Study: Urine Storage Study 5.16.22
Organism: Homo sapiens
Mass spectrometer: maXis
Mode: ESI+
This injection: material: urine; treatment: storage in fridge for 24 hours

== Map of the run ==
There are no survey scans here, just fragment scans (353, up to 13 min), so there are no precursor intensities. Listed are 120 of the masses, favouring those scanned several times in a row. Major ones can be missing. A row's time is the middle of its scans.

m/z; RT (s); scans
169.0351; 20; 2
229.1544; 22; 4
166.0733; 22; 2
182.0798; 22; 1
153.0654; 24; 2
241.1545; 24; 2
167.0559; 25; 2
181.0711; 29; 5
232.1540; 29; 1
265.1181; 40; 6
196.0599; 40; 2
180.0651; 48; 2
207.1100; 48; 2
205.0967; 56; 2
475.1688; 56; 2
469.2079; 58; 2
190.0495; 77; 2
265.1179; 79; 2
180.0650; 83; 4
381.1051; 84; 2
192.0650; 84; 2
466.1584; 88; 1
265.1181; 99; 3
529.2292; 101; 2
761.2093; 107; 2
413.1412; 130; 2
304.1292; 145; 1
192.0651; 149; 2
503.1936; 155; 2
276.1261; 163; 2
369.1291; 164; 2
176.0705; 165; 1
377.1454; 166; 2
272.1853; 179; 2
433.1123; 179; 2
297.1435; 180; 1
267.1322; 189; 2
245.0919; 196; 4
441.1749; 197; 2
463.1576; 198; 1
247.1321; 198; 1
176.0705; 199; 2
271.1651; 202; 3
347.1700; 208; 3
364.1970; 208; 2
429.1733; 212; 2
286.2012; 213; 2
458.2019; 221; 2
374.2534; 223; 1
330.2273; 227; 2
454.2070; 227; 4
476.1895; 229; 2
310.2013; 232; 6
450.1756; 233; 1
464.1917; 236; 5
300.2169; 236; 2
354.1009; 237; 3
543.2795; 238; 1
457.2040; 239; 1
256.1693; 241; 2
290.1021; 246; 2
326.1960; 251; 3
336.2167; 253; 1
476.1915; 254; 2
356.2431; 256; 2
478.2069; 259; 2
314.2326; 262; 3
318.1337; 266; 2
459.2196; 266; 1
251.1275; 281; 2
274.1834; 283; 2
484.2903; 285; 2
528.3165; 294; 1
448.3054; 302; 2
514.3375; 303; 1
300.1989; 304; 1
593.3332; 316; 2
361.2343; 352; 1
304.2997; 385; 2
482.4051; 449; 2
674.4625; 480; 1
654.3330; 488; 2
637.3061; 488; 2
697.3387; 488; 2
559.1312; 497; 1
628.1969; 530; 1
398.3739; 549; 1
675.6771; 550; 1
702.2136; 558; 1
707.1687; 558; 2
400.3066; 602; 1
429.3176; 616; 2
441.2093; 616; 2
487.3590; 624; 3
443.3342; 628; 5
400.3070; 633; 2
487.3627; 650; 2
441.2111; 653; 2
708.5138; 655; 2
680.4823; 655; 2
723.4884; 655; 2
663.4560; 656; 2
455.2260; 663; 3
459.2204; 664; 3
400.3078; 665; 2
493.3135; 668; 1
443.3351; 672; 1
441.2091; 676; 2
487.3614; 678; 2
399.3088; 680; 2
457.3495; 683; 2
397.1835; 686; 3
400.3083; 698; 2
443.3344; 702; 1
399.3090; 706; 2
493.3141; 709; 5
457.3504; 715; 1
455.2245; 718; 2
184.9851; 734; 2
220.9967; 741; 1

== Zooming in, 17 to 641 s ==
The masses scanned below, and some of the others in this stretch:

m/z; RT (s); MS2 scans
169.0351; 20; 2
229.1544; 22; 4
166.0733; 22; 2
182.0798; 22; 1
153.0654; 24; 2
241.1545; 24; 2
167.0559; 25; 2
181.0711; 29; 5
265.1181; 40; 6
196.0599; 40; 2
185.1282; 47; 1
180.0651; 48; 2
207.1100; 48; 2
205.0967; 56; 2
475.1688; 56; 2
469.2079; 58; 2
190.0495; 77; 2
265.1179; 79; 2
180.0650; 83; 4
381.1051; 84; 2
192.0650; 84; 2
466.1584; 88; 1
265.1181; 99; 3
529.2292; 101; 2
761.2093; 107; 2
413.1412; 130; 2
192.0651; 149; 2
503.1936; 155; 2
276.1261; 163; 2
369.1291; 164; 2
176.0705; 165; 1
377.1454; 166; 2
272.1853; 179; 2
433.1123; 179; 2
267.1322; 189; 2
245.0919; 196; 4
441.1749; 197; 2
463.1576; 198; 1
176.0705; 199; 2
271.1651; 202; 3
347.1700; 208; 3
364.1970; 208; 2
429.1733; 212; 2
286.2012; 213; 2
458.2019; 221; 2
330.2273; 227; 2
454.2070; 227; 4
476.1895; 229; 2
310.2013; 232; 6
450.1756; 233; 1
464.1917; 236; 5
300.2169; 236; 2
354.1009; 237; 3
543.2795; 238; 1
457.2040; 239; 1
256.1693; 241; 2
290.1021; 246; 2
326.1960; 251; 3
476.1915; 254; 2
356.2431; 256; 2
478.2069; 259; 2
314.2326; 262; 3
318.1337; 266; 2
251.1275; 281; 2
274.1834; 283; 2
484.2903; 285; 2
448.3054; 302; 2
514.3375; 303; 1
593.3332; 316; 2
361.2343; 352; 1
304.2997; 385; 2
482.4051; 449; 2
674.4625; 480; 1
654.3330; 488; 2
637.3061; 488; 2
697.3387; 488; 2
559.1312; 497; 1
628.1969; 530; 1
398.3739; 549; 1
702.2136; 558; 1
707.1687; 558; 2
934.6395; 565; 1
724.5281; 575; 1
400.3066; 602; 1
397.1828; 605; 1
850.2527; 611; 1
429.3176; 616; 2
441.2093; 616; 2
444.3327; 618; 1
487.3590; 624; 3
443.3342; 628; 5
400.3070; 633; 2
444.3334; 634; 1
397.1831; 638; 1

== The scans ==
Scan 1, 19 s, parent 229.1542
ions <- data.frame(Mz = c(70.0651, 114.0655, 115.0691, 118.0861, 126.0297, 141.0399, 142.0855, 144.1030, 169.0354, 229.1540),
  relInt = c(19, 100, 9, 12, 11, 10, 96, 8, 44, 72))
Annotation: Ion formula C11H21N2O3+; adduct and structure open. A better scan would help confirm this.

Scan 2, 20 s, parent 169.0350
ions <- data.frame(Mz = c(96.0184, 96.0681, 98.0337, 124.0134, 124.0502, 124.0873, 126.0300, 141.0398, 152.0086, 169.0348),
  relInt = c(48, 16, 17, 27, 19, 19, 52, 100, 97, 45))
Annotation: [M+H]+ of C5H4N4O3, probably Uric acid, O=c1[nH]c(=O)c2[nH]c(O)nc2[nH]1. (p = 0.82). Class: Imidazopyrimidines.
Structure candidates for C5H4N4O3 [M+H]+, most likely first:
Uric acid, O=c1[nH]c(=O)c2[nH]c(O)nc2[nH]1: 0.82
2,4-dihydro-1H-pyrazolo[4,3-d]pyrimidine-3,5,7-trione, O=c1[nH]c(=O)c2[nH][nH]c(=O)c2[nH]1: 0.04
none of these: 0.14
Fragment ions:
169.0348: C5H5N4O3+ (precursor)
141.0398: C4H5N4O2+ (loss of CO)
126.0300: C4H4N3O2+ (loss of HNCO)
124.0134: C4H2N3O2+ (loss of CH3NO)
98.0337: C3H4N3O+ (loss of C2HNO2)
96.0184: C3H2N3O+ (loss of C2H3NO2)

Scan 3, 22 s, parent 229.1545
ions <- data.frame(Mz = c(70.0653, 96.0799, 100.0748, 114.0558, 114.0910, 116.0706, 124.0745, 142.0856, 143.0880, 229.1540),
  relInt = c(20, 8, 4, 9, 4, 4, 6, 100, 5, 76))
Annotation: Tentatively Tmap, CC(C(=O)N1CCCC1C(=O)[O-])[N+](C)(C)C (C11H21N2O3, [M]+). (p = 0.68).
Structure candidates, most likely first:
Tmap, CC(C(=O)N1CCCC1C(=O)[O-])[N+](C)(C)C as [M]+: 0.68
C[N+](C)(C)CCC(=O)N1CCCC1C(=O)O as [M]+ (in silico): 0.03
none of these: 0.29
Fragment ions:
229.1540: C11H21N2O3+ (precursor)
142.0856: C7H12NO2+ (loss of C4H9NO)
124.0745: C7H10NO+ (loss of C4H11NO2)
114.0910: C6H12NO+ (loss of C5H9NO2)
96.0799: C6H10N+ (loss of C5H11NO3)
70.0653: C4H8N+ (loss of C7H13NO3)

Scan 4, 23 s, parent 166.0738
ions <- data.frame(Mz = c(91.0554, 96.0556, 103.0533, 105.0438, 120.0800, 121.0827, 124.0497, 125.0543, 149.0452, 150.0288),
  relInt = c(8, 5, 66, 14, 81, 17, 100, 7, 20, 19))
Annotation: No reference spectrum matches. No formula scored well. Low-mass fragments fit 120.0800 C8H10N+, 105.0438 C6H5N2+, 103.0533 C8H7+.

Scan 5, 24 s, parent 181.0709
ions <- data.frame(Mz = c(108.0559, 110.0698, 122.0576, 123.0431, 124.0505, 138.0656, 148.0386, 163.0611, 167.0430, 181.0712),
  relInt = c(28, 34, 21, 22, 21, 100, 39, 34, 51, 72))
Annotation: Ion C7H9N4O2+, likely [M+H]+ of C7H8N4O2; structure open. (p = 0.89).
Structure candidates for C7H8N4O2 [M+H]+, most likely first:
Theobromine, Cn1cnc2c1c(=O)[nH]c(=O)n2C: 0.21
none of these: 0.79
Fragment ions:
181.0712: C7H9N4O2+ (precursor)
163.0611: C7H7N4O+ (loss of H2O)
138.0656: C6H8N3O+ (loss of HNCO)
124.0505: C5H6N3O+ (loss of C2H3NO)
122.0576: C5H6N4+•
110.0698: C5H8N3+ (loss of C2HNO2)
108.0559: C5H6N3+ (loss of C2H3NO2)

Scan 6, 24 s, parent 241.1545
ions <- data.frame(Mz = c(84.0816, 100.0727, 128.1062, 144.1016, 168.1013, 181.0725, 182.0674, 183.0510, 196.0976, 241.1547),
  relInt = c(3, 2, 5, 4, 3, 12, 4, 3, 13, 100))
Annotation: Tentative composition C12H21N2O3+.

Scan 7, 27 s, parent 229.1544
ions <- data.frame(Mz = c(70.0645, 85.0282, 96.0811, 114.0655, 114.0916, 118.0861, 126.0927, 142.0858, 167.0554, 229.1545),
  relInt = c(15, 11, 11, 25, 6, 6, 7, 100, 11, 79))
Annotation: Ion C11H21N2O3+, likely [M+H]+ of C11H20N2O3; structure open. A better scan would help confirm this. (p = 0.73).
Fragment ions:
229.1545: C11H21N2O3+ (precursor)
142.0858: C7H12NO2+ (loss of C4H9NO)
118.0861: C5H12NO2+ (loss of C6H9NO)
114.0916: C6H12NO+ (loss of C5H9NO2)
96.0811: C6H10N+ (loss of C5H11NO3)
85.0282: C4H5O2+ (loss of C7H16N2O)
70.0645: C4H8N+ (loss of C7H13NO3)

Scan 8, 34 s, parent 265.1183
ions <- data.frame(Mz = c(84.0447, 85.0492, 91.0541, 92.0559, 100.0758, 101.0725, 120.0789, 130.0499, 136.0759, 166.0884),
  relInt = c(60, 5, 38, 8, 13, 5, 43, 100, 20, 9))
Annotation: [M+H]+ of C13H16N2O4, probably Phenylacetylglutamine, NC(=O)CCC(NC(=O)Cc1ccccc1)C(=O)O. (p = 0.80). Class: Carboxylic acids and derivatives.
Structure candidates for C13H16N2O4 [M+H]+, most likely first:
Phenylacetylglutamine, NC(=O)CCC(NC(=O)Cc1ccccc1)C(=O)O: 0.80
none of these: 0.20
Fragment ions:
136.0759: C8H10NO+ (loss of C5H7NO3)
130.0499: C5H8NO3+ (loss of C8H9NO)
100.0758: C5H10NO+ (loss of C8H7NO3)
91.0541: C7H7+ benzyl/tropylium
84.0447: C4H6NO+ (loss of C9H11NO3)

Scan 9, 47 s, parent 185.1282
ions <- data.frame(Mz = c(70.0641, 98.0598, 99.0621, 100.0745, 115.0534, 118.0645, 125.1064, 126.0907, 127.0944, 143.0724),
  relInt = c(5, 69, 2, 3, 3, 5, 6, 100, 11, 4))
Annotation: [M+H]+ of C9H16N2O2, probably N-[3-(2-oxopyrrolidin-1-yl)propyl]acetamide, CC(=O)NCCCN1CCCC1=O. (p = 0.76). Class: Pyrrolidines.
Structure candidates for C9H16N2O2 [M+H]+, most likely first:
N-[3-(2-oxopyrrolidin-1-yl)propyl]acetamide, CC(=O)NCCCN1CCCC1=O: 0.76
none of these: 0.24
Fragment ions:
126.0907: C7H12NO+ (loss of C2H5NO)
125.1064: C7H13N2+ (loss of C2H4O2)
118.0645: C8H8N+
98.0598: C5H8NO+ (loss of C4H9NO)
70.0641: C4H8N+ pyrrolinium (proline/pyrrolidine immonium)

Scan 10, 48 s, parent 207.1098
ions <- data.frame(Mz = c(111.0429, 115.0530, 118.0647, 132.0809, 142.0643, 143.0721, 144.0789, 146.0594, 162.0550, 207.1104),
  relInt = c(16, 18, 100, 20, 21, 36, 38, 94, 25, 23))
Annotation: Appears at about the same time as scan 9, and the two masses fit one molecule, C9H16N2O2, as [M+H]+ there and [M+Na]+ here. The ion is then C9H16N2NaO2+.

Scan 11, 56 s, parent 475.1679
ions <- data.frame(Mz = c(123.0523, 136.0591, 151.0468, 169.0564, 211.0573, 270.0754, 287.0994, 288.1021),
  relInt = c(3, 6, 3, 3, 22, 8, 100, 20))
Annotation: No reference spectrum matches. Candidate ion formulas, none certain: C21H28N2NaO9+, score 0.10.

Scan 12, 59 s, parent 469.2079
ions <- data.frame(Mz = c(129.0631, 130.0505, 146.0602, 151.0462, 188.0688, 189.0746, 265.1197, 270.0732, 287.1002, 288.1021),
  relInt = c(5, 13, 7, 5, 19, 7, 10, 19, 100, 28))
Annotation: Tentative composition C24H29N4O6+. (p = 0.74). Class: Carboxylic acids and derivatives. A better scan would help confirm this.
Fragment ions:
287.1002: C15H15N2O4+ (loss of C9H14N2O2)
146.0602: C9H8NO+
130.0505: C5H8NO3+

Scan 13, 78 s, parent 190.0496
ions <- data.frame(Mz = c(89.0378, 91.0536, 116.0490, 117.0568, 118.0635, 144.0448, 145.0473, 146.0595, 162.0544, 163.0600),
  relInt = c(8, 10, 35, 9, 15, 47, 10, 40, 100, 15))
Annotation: [M+H]+ of C10H7NO3, probably Kynurenic acid, O=C(O)c1cc(=O)c2ccccc2[nH]1. (p = 0.76).
Structure candidates for C10H7NO3 [M+H]+, most likely first:
Kynurenic acid, O=C(O)c1cc(=O)c2ccccc2[nH]1: 0.76
8-hydroxy-2-quinolinecarboxylic acid, O=C(O)c1ccc2cccc(O)c2n1: 0.05
none of these: 0.19
Fragment ions:
162.0544: C9H8NO2+ (loss of CO)
146.0595: C9H8NO+ (loss of CO2)
144.0448: C9H6NO+ (loss of CH2O2)
116.0490: C8H6N+ (loss of C2H2O3)
91.0536: C7H7+ (loss of C3HNO3)
89.0378: C7H5+ (loss of C3H3NO3)

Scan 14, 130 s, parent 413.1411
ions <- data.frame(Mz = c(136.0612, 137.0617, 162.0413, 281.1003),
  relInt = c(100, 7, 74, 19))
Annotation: [M+H]+ of C15H20N6O8, probably N6-Threonylcarbamoyladenosine, CC(O)C(NC(=O)Nc1ncnc2c1ncn2C1OC(CO)C(O)C1O)C(=O)O. (p = 0.75).
Structure candidates for C15H20N6O8 [M+H]+, most likely first:
N6-Threonylcarbamoyladenosine, CC(O)C(NC(=O)Nc1ncnc2c1ncn2C1OC(CO)C(O)C1O)C(=O)O: 0.75
none of these: 0.25
Fragment ions:
162.0413: C6H4N5O+
136.0612: C5H6N5+ protonated adenine

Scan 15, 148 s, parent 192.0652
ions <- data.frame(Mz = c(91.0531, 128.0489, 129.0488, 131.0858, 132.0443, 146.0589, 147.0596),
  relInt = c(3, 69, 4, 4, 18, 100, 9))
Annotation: [M+H]+ of C10H9NO3, probably (2-oxo-2,3-dihydro-1H-indol-3-yl)acetic acid, O=C(O)CC1C(O)=Nc2ccccc21. (p = 0.88). Class: Indoles and derivatives.
Structure candidates for C10H9NO3 [M+H]+, most likely first:
(2-oxo-2,3-dihydro-1H-indol-3-yl)acetic acid, O=C(O)CC1C(O)=Nc2ccccc21: 0.88
none of these: 0.12
Fragment ions:
146.0589: C9H8NO+ (loss of CH2O2)
132.0443: C8H6NO+ (loss of C2H4O2)
128.0489: C9H6N+ (loss of CH2O2 + H2O)

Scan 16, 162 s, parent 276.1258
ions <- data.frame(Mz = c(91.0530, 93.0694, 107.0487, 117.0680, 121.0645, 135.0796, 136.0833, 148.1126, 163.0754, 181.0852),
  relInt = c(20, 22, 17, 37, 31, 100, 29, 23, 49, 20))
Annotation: Tentative composition C12H22NO4S+. (p = 0.66).
Fragment ions:
181.0852: C10H13O3+
163.0754: C10H11O2+
135.0796: C9H11O+
121.0645: C8H9O+
107.0487: C7H7O+
93.0694: C7H9+ (loss of C5H13NO4S)
91.0530: C7H7+

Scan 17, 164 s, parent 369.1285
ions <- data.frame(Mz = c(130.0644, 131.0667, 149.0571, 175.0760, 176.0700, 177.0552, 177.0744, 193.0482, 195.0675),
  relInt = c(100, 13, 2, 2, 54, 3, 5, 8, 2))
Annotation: Ion C16H21N2O8+, likely [M+NH4]+ of C16H17NO8; structure open. (p = 0.77).
Structure candidates for C16H17NO8 [M+NH4]+, most likely first:
Indolylacetylglucuronide, O=C(Cc1c[nH]c2ccccc12)OC1OC(C(=O)O)C(O)C(O)C1O: 0.13
O=C(O)Cc1cn(C2OC(C(=O)O)C(O)C(O)C2O)c2ccccc12 (in silico): 0.04
none of these: 0.83
Fragment ions:
193.0482: C10H9O4+ (loss of C6H12N2O4)
176.0700: C10H10NO2+ (loss of C6H11NO6)
130.0644: C9H8N+

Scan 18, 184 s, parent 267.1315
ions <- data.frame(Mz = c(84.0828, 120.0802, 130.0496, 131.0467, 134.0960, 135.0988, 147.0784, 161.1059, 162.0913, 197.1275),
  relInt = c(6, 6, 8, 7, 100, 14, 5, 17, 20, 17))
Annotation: Tentative composition C13H19N2O4+. This spectrum alone may not be enough to confirm it. (p = 0.76).
Structure candidates for C13H18N2O4 [M+H]+, most likely first:
COC(=O)c1cc(NC(CC(C)C)C(=O)O)ccn1: 0.14
COC(=O)c1ccc(NC(CC(C)C)C(=O)O)cn1 (in silico): 0.12
none of these: 0.74
Fragment ions:
197.1275: C10H17N2O2+ (loss of C3H2O2)
162.0913: C10H12NO+ (loss of C3H7NO3)
161.1059: C10H13N2+ (loss of C3H6O4)
134.0960: C9H12N+ (loss of C4H7NO4)
130.0496: C5H8NO3+ (loss of C8H11NO)
120.0802: C8H10N+ (loss of C5H9NO4)

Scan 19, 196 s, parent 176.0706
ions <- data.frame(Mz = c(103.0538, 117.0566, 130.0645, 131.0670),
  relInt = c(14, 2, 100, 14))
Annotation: [M+H]+ of C10H9NO2, probably Indole-3-acetic acid, O=C(O)Cc1c[nH]c2ccccc12. (p = 0.71). Class: Indoles and derivatives.
Structure candidates for C10H9NO2 [M+H]+, most likely first:
Indole-3-acetic acid, O=C(O)Cc1c[nH]c2ccccc12: 0.71
none of these: 0.29
Fragment ions:
130.0645: C9H8N+ indolylmethyl (quinolinium)
103.0538: C8H7+ (loss of C2H3NO2)

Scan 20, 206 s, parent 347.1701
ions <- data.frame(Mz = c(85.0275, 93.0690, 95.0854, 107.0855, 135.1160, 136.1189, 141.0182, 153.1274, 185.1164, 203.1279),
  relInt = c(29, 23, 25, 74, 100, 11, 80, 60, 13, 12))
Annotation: Ion C16H27O8+, likely [M+H]+ of C16H26O8; structure open. (p = 0.84).
Fragment ions:
203.1279: C10H19O4+ (loss of C6H8O4)
185.1164: C10H17O3+ (loss of C6H10O5)
153.1274: C10H17O+ (loss of C6H10O7)
141.0182: C6H5O4+
135.1160: C10H15+
107.0855: C8H11+
95.0854: C7H11+
93.0690: C7H9+
85.0275: C4H5O2+

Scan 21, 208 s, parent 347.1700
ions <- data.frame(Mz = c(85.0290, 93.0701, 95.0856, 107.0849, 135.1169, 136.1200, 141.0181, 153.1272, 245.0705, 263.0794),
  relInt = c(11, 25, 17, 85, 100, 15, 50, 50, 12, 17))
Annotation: Ion C16H27O8+, likely [M+H]+ of C16H26O8; structure open. (p = 0.85).
Fragment ions:
153.1272: C10H17O+ (loss of C6H10O7)
141.0181: C6H5O4+
135.1169: C10H15+
107.0849: C8H11+
95.0856: C7H11+
93.0701: C7H9+
85.0290: C4H5O2+

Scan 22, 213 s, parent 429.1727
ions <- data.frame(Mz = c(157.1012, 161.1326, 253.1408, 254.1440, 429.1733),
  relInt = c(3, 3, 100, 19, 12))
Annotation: Ion C18H30NaO10+, likely [M+Na]+ of C18H30O10; structure open. (p = 0.86).
Fragment ions:
429.1733: C18H30NaO10+ (precursor)
253.1408: C12H22NaO4+ (loss of C6H8O6)

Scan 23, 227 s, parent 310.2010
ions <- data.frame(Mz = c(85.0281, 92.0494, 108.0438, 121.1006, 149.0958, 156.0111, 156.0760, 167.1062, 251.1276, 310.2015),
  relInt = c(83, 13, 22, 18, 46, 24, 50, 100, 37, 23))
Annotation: Ion C17H28NO4+, likely [M+H]+ of C17H27NO4; structure open. (p = 0.87). Class: Fatty Acyls.
Fragment ions:
310.2015: C17H28NO4+ (precursor)
251.1276: C14H19O4+ (loss of C3H9N)
167.1062: C10H15O2+ (loss of C7H13NO2)
149.0958: C10H13O+ (loss of C7H15NO3)
121.1006: C9H13+ (loss of C8H15NO4)
108.0438: C6H6NO+
92.0494: C6H6N+
85.0281: C4H5O2+

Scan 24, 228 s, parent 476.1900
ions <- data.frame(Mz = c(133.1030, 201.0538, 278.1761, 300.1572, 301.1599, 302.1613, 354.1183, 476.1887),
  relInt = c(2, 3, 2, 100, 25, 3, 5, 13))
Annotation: Tentative composition C22H31NNaO9+. (p = 0.59).
Fragment ions:
476.1887: C22H31NNaO9+ (precursor)
354.1183: C16H20NO8+ (loss of C6H11NaO)

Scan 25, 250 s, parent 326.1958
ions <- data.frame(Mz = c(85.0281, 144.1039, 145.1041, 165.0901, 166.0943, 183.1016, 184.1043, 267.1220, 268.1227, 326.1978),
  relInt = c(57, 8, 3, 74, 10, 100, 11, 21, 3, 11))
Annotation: Tentative composition C17H28NO5+. (p = 0.88).
Fragment ions:
326.1978: C17H28NO5+ (precursor)
267.1220: C14H19O5+ (loss of C3H9N)
183.1016: C10H15O3+ (loss of C7H13NO2)
165.0901: C10H13O2+ (loss of C7H15NO3)
85.0281: C4H5O2+

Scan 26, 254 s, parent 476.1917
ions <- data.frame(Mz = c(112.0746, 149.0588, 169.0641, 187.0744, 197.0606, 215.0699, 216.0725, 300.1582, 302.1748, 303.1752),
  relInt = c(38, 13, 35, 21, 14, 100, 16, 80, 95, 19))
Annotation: Tentative composition C24H30NO9+. (p = 0.59).
Fragment ions:
302.1748: C18H24NO3+ (loss of C6H6O6)
300.1582: C18H22NO3+ (loss of C6H8O6)
215.0699: C13H11O3+
187.0744: C12H11O2+
169.0641: C12H9O+
149.0588: C9H9O2+
112.0746: C6H10NO+

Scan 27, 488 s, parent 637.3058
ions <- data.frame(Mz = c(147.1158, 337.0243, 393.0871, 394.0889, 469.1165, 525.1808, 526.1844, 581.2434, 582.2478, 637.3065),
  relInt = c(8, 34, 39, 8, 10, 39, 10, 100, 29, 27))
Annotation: Tentative composition C33H51O8P2+. (p = 0.58).
Structure candidates for C33H50O8P2 [M+H]+, most likely first:
CC(C)(C)c1ccc(OP2(=O)OCC3(CO2)COP(=O)(Oc2ccc(C(C)(C)C)cc2C(C)(C)C)OC3)c(C(C)(C)C)c1: 0.47
none of these: 0.53
Fragment ions:
637.3065: C33H51O8P2+ (precursor)
581.2434: C29H43O8P2+ (loss of C4H8)
525.1808: C25H35O8P2+ (loss of C8H16)
469.1165: C21H27O8P2+ (loss of C12H24)
393.0871: C15H23O8P2+
147.1158: C11H15+

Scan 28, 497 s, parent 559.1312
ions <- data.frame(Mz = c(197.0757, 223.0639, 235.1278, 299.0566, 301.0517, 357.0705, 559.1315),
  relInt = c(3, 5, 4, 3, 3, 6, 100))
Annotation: Reads as siloxane background ion. A better scan would help confirm this. (p = 0.93)

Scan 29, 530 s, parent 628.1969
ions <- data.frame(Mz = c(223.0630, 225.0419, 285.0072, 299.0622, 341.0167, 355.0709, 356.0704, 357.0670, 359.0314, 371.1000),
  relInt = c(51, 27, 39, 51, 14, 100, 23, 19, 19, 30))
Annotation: Reads as siloxane background ion. (p = 0.95)

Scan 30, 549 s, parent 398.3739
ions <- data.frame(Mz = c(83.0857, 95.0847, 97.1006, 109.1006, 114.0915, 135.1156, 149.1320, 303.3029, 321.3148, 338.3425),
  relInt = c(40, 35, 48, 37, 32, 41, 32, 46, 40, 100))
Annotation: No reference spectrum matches. Candidate ion formulas, none certain: C23H48N3O2+, score 0.30. Low-mass fragments fit 149.1320 C11H17+, 114.0915 C6H12NO+, 109.1006 C8H13+, 97.1006 C7H13+, 95.0847 C7H11+, 83.0857 C6H11+.

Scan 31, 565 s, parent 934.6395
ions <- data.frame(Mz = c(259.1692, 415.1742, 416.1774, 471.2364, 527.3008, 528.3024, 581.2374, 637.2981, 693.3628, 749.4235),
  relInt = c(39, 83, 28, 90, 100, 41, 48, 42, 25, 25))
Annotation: Tentative composition C56H88NO10+. A better scan would help confirm this. (p = 0.80).
Fragment ions:
749.4235: C44H61O10+ (loss of C12H27N)
693.3628: C40H53O10+
637.2981: C36H45O10+
581.2374: C32H37O10+
471.2364: C27H35O7+
415.1742: C23H27O7+
259.1692: C17H23O2+

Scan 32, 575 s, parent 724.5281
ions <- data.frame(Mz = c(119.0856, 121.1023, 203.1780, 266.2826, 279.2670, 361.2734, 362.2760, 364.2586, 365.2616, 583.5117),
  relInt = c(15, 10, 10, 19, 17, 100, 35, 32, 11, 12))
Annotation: Tentatively the lipid PE O-36:5 (C41H74NO7P, [M+H]+). (p = 0.51).
Fragment ions:
364.2586: C18H39NO4P+
361.2734: C23H37O3+
279.2670: C19H35O+
266.2826: C18H36N+
203.1780: C15H23+
119.0856: C9H11+

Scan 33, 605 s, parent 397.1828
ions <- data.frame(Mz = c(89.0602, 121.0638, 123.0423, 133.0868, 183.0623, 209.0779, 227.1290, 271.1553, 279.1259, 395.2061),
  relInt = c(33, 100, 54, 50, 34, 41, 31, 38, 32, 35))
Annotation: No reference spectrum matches. No formula scored well. Low-mass fragments fit 89.0602 C4H9O2+.

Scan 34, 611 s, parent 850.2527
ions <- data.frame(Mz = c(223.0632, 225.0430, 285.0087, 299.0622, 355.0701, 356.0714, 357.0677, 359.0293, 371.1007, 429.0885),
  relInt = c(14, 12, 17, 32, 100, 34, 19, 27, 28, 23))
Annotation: Reads as siloxane background ion. (p = 0.95)

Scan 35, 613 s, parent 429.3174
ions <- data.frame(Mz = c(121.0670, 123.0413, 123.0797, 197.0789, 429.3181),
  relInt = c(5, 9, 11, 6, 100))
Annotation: Tentative composition C24H45O6+. A better scan would help confirm this. (p = 0.58).
Fragment ions:
429.3181: C24H45O6+ (precursor)
197.0789: C10H13O4+
123.0797: C8H11O+

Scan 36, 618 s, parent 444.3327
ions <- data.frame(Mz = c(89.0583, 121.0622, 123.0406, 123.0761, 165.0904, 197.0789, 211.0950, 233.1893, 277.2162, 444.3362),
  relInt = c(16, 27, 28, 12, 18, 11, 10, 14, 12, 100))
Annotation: Ion formula C24H46NO6+; adduct and structure open. A better scan would help confirm this.

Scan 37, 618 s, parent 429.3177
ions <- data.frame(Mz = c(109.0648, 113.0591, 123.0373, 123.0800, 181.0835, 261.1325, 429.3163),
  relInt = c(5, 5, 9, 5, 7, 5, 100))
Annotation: Tentative composition C24H45O6+. A better scan would help confirm this. (p = 0.67).
Fragment ions:
429.3163: C24H45O6+ (precursor)
261.1325: C12H21O6+ (loss of C12H24)
123.0800: C8H11O+
113.0591: C6H9O2+
109.0648: C7H9O+

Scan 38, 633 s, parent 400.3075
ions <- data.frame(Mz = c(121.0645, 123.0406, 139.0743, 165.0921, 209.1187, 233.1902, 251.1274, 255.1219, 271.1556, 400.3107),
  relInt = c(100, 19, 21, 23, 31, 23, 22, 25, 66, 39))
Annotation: Tentative composition C22H42NO5+. A better scan would help confirm this.

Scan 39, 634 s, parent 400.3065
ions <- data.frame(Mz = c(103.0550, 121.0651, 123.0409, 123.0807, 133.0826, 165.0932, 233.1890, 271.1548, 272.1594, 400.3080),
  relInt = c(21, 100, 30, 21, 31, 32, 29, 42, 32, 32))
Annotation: Ion C22H42NO5+, likely [M+NH4]+ of C22H38O5; structure open. A better scan would help confirm this. (p = 0.92).
Structure candidates for C22H38O5 [M+NH4]+, most likely first:
Triton X-45(n=4), CC(C)(C)CC(C)(C)c1ccc(OCCOCCOCCOCCO)cc1: 0.37
none of these: 0.63
Fragment ions:
400.3080: C22H42NO5+ (precursor)
271.1548: C14H23O5+ (loss of C8H19N)
123.0807: C8H11O+
121.0651: C8H9O+
103.0550: C8H7+

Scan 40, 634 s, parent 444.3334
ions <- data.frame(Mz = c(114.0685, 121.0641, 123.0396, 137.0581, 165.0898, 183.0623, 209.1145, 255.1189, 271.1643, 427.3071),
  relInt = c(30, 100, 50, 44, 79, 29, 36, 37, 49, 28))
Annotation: Ion formula C24H46NO6+; adduct and structure open. A better scan would help confirm this.

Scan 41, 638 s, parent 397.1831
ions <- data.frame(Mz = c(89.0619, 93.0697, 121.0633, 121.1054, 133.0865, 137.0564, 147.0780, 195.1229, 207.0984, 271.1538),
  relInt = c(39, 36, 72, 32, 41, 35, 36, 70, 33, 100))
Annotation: Ion C18H30NaO8+, likely [M+Na]+ of C18H30O8; structure open. A better scan would help confirm this. (p = 0.86).
Fragment ions:
271.1538: C14H23O5+ (loss of C4H7NaO3)
207.0984: C10H16NaO3+ (loss of C8H14O5)
195.1229: C8H19O5+
147.0780: C8H12NaO+
137.0564: C6H10NaO2+
133.0865: C6H13O3+
121.0633: C8H9O+
93.0697: C7H9+

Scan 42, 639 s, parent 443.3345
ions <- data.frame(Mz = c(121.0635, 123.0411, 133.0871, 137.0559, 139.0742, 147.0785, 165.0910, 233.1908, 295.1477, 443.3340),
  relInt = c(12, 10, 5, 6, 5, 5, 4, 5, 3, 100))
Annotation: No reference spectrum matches. No formula scored well.

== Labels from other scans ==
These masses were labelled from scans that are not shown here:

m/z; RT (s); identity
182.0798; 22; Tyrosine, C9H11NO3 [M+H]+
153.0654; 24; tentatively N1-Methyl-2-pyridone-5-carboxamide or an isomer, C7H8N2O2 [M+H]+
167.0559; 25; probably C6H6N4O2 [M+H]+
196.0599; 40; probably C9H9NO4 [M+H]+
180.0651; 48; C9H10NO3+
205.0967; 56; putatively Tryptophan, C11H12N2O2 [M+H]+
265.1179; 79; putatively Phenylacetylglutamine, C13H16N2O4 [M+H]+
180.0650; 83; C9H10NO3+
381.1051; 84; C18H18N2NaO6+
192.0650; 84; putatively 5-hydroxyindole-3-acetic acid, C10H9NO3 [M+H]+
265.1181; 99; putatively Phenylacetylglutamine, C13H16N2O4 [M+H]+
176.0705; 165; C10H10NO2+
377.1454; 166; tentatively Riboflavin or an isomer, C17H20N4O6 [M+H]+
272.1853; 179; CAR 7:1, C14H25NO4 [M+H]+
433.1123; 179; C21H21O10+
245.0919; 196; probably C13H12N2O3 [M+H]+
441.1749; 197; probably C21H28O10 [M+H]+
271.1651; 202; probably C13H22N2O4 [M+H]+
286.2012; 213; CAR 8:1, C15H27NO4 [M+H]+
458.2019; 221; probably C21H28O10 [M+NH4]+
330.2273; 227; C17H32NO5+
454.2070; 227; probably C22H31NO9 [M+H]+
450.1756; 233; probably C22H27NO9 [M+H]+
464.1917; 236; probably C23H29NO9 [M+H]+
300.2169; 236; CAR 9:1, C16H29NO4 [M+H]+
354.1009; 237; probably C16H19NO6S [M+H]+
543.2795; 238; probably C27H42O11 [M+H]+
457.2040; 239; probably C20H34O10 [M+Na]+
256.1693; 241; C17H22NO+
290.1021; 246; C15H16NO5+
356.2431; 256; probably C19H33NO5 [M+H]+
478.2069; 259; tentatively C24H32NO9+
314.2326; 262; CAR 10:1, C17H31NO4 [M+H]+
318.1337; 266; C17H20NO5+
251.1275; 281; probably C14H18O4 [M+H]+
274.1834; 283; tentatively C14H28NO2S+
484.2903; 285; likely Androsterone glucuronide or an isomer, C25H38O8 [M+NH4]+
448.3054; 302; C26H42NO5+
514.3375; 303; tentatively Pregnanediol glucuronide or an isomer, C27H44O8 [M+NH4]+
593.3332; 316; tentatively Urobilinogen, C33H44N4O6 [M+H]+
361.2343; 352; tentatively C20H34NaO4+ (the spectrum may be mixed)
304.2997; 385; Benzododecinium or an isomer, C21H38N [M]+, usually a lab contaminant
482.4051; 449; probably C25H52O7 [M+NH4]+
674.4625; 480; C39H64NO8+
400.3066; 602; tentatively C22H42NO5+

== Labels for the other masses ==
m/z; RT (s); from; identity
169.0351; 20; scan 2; likely Uric acid, C5H4N4O3 [M+H]+
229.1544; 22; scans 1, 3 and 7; tentatively Tmap, C11H21N2O3 [M]+
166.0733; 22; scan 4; unassigned
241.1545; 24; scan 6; tentatively C12H21N2O3+
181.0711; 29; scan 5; probably C7H8N4O2 [M+H]+
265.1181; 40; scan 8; likely Phenylacetylglutamine, C13H16N2O4 [M+H]+
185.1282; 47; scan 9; likely N-[3-(2-oxopyrrolidin-1-yl)propyl]acetamide, C9H16N2O2 [M+H]+
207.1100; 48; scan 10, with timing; probably [M+Na]+ of the molecule that gives 185.1282 (likely N-[3-(2-oxopyrrolidin-1-yl)propyl]acetamide)
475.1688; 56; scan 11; unassigned
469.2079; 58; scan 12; tentatively C24H29N4O6+
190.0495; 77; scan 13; likely Kynurenic acid, C10H7NO3 [M+H]+
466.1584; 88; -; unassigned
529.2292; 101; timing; probably [2M+H]+ of the molecule that gives 265.1181 (putatively Phenylacetylglutamine)
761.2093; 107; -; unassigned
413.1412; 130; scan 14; likely N6-Threonylcarbamoyladenosine, C15H20N6O8 [M+H]+
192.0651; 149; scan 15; likely (2-oxo-2,3-dihydro-1H-indol-3-yl)acetic acid, C10H9NO3 [M+H]+
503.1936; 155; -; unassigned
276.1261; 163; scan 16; tentatively C12H22NO4S+
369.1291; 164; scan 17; probably C16H17NO8 [M+NH4]+
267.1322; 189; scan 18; tentatively C13H19N2O4+
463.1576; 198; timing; probably [M+Na]+ of the molecule that gives 441.1749 (C21H28O10)
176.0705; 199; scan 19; likely Indole-3-acetic acid, C10H9NO2 [M+H]+
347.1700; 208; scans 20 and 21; probably C16H26O8 [M+H]+
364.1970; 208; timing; probably [M+NH4]+ of the molecule that gives 347.1700 (C16H26O8)
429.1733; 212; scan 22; probably C18H30O10 [M+Na]+
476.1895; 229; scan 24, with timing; probably [M+Na]+ of the molecule that gives 454.2070 (C22H31NO9)
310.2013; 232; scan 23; probably C17H27NO4 [M+H]+
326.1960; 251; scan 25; tentatively C17H28NO5+
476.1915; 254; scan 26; tentatively C24H30NO9+
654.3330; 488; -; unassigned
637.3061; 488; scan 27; tentatively C33H51O8P2+
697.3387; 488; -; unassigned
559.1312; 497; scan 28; probably a siloxane background ion
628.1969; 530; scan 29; probably a siloxane background ion
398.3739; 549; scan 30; unassigned
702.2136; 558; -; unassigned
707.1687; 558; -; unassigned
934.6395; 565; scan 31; tentatively C56H88NO10+
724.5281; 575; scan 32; tentatively PE O-36:5, C41H74NO7P [M+H]+
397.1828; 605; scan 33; unassigned
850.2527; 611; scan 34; probably a siloxane background ion
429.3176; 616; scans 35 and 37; tentatively C24H45O6+
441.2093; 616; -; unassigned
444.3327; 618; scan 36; probably C24H46NO6+
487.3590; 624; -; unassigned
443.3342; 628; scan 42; unassigned
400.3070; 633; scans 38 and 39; probably C22H38O5 [M+NH4]+
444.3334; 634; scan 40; probably C24H46NO6+
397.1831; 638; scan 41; probably C18H30O8 [M+Na]+

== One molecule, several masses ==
- At 47 s, 2 masses probably come from one molecule, likely N-[3-(2-oxopyrrolidin-1-yl)propyl]acetamide (C9H16N2O2): 185.1282 [M+H]+ and 207.1100 [M+Na]+.
- At 99 s, 2 masses probably come from one molecule, putatively Phenylacetylglutamine (C13H16N2O4): 265.1181 [M+H]+ and 529.2292 [2M+H]+.
- At 197 s, 2 masses probably come from one molecule, C21H28O10: 441.1749 [M+H]+ and 463.1576 [M+Na]+.
- At 208 s, 2 masses probably come from one molecule, C16H26O8: 347.1700 [M+H]+ and 364.1970 [M+NH4]+.
- At 227 s, 2 masses probably come from one molecule, C22H31NO9: 454.2070 [M+H]+ and 476.1895 [M+Na]+.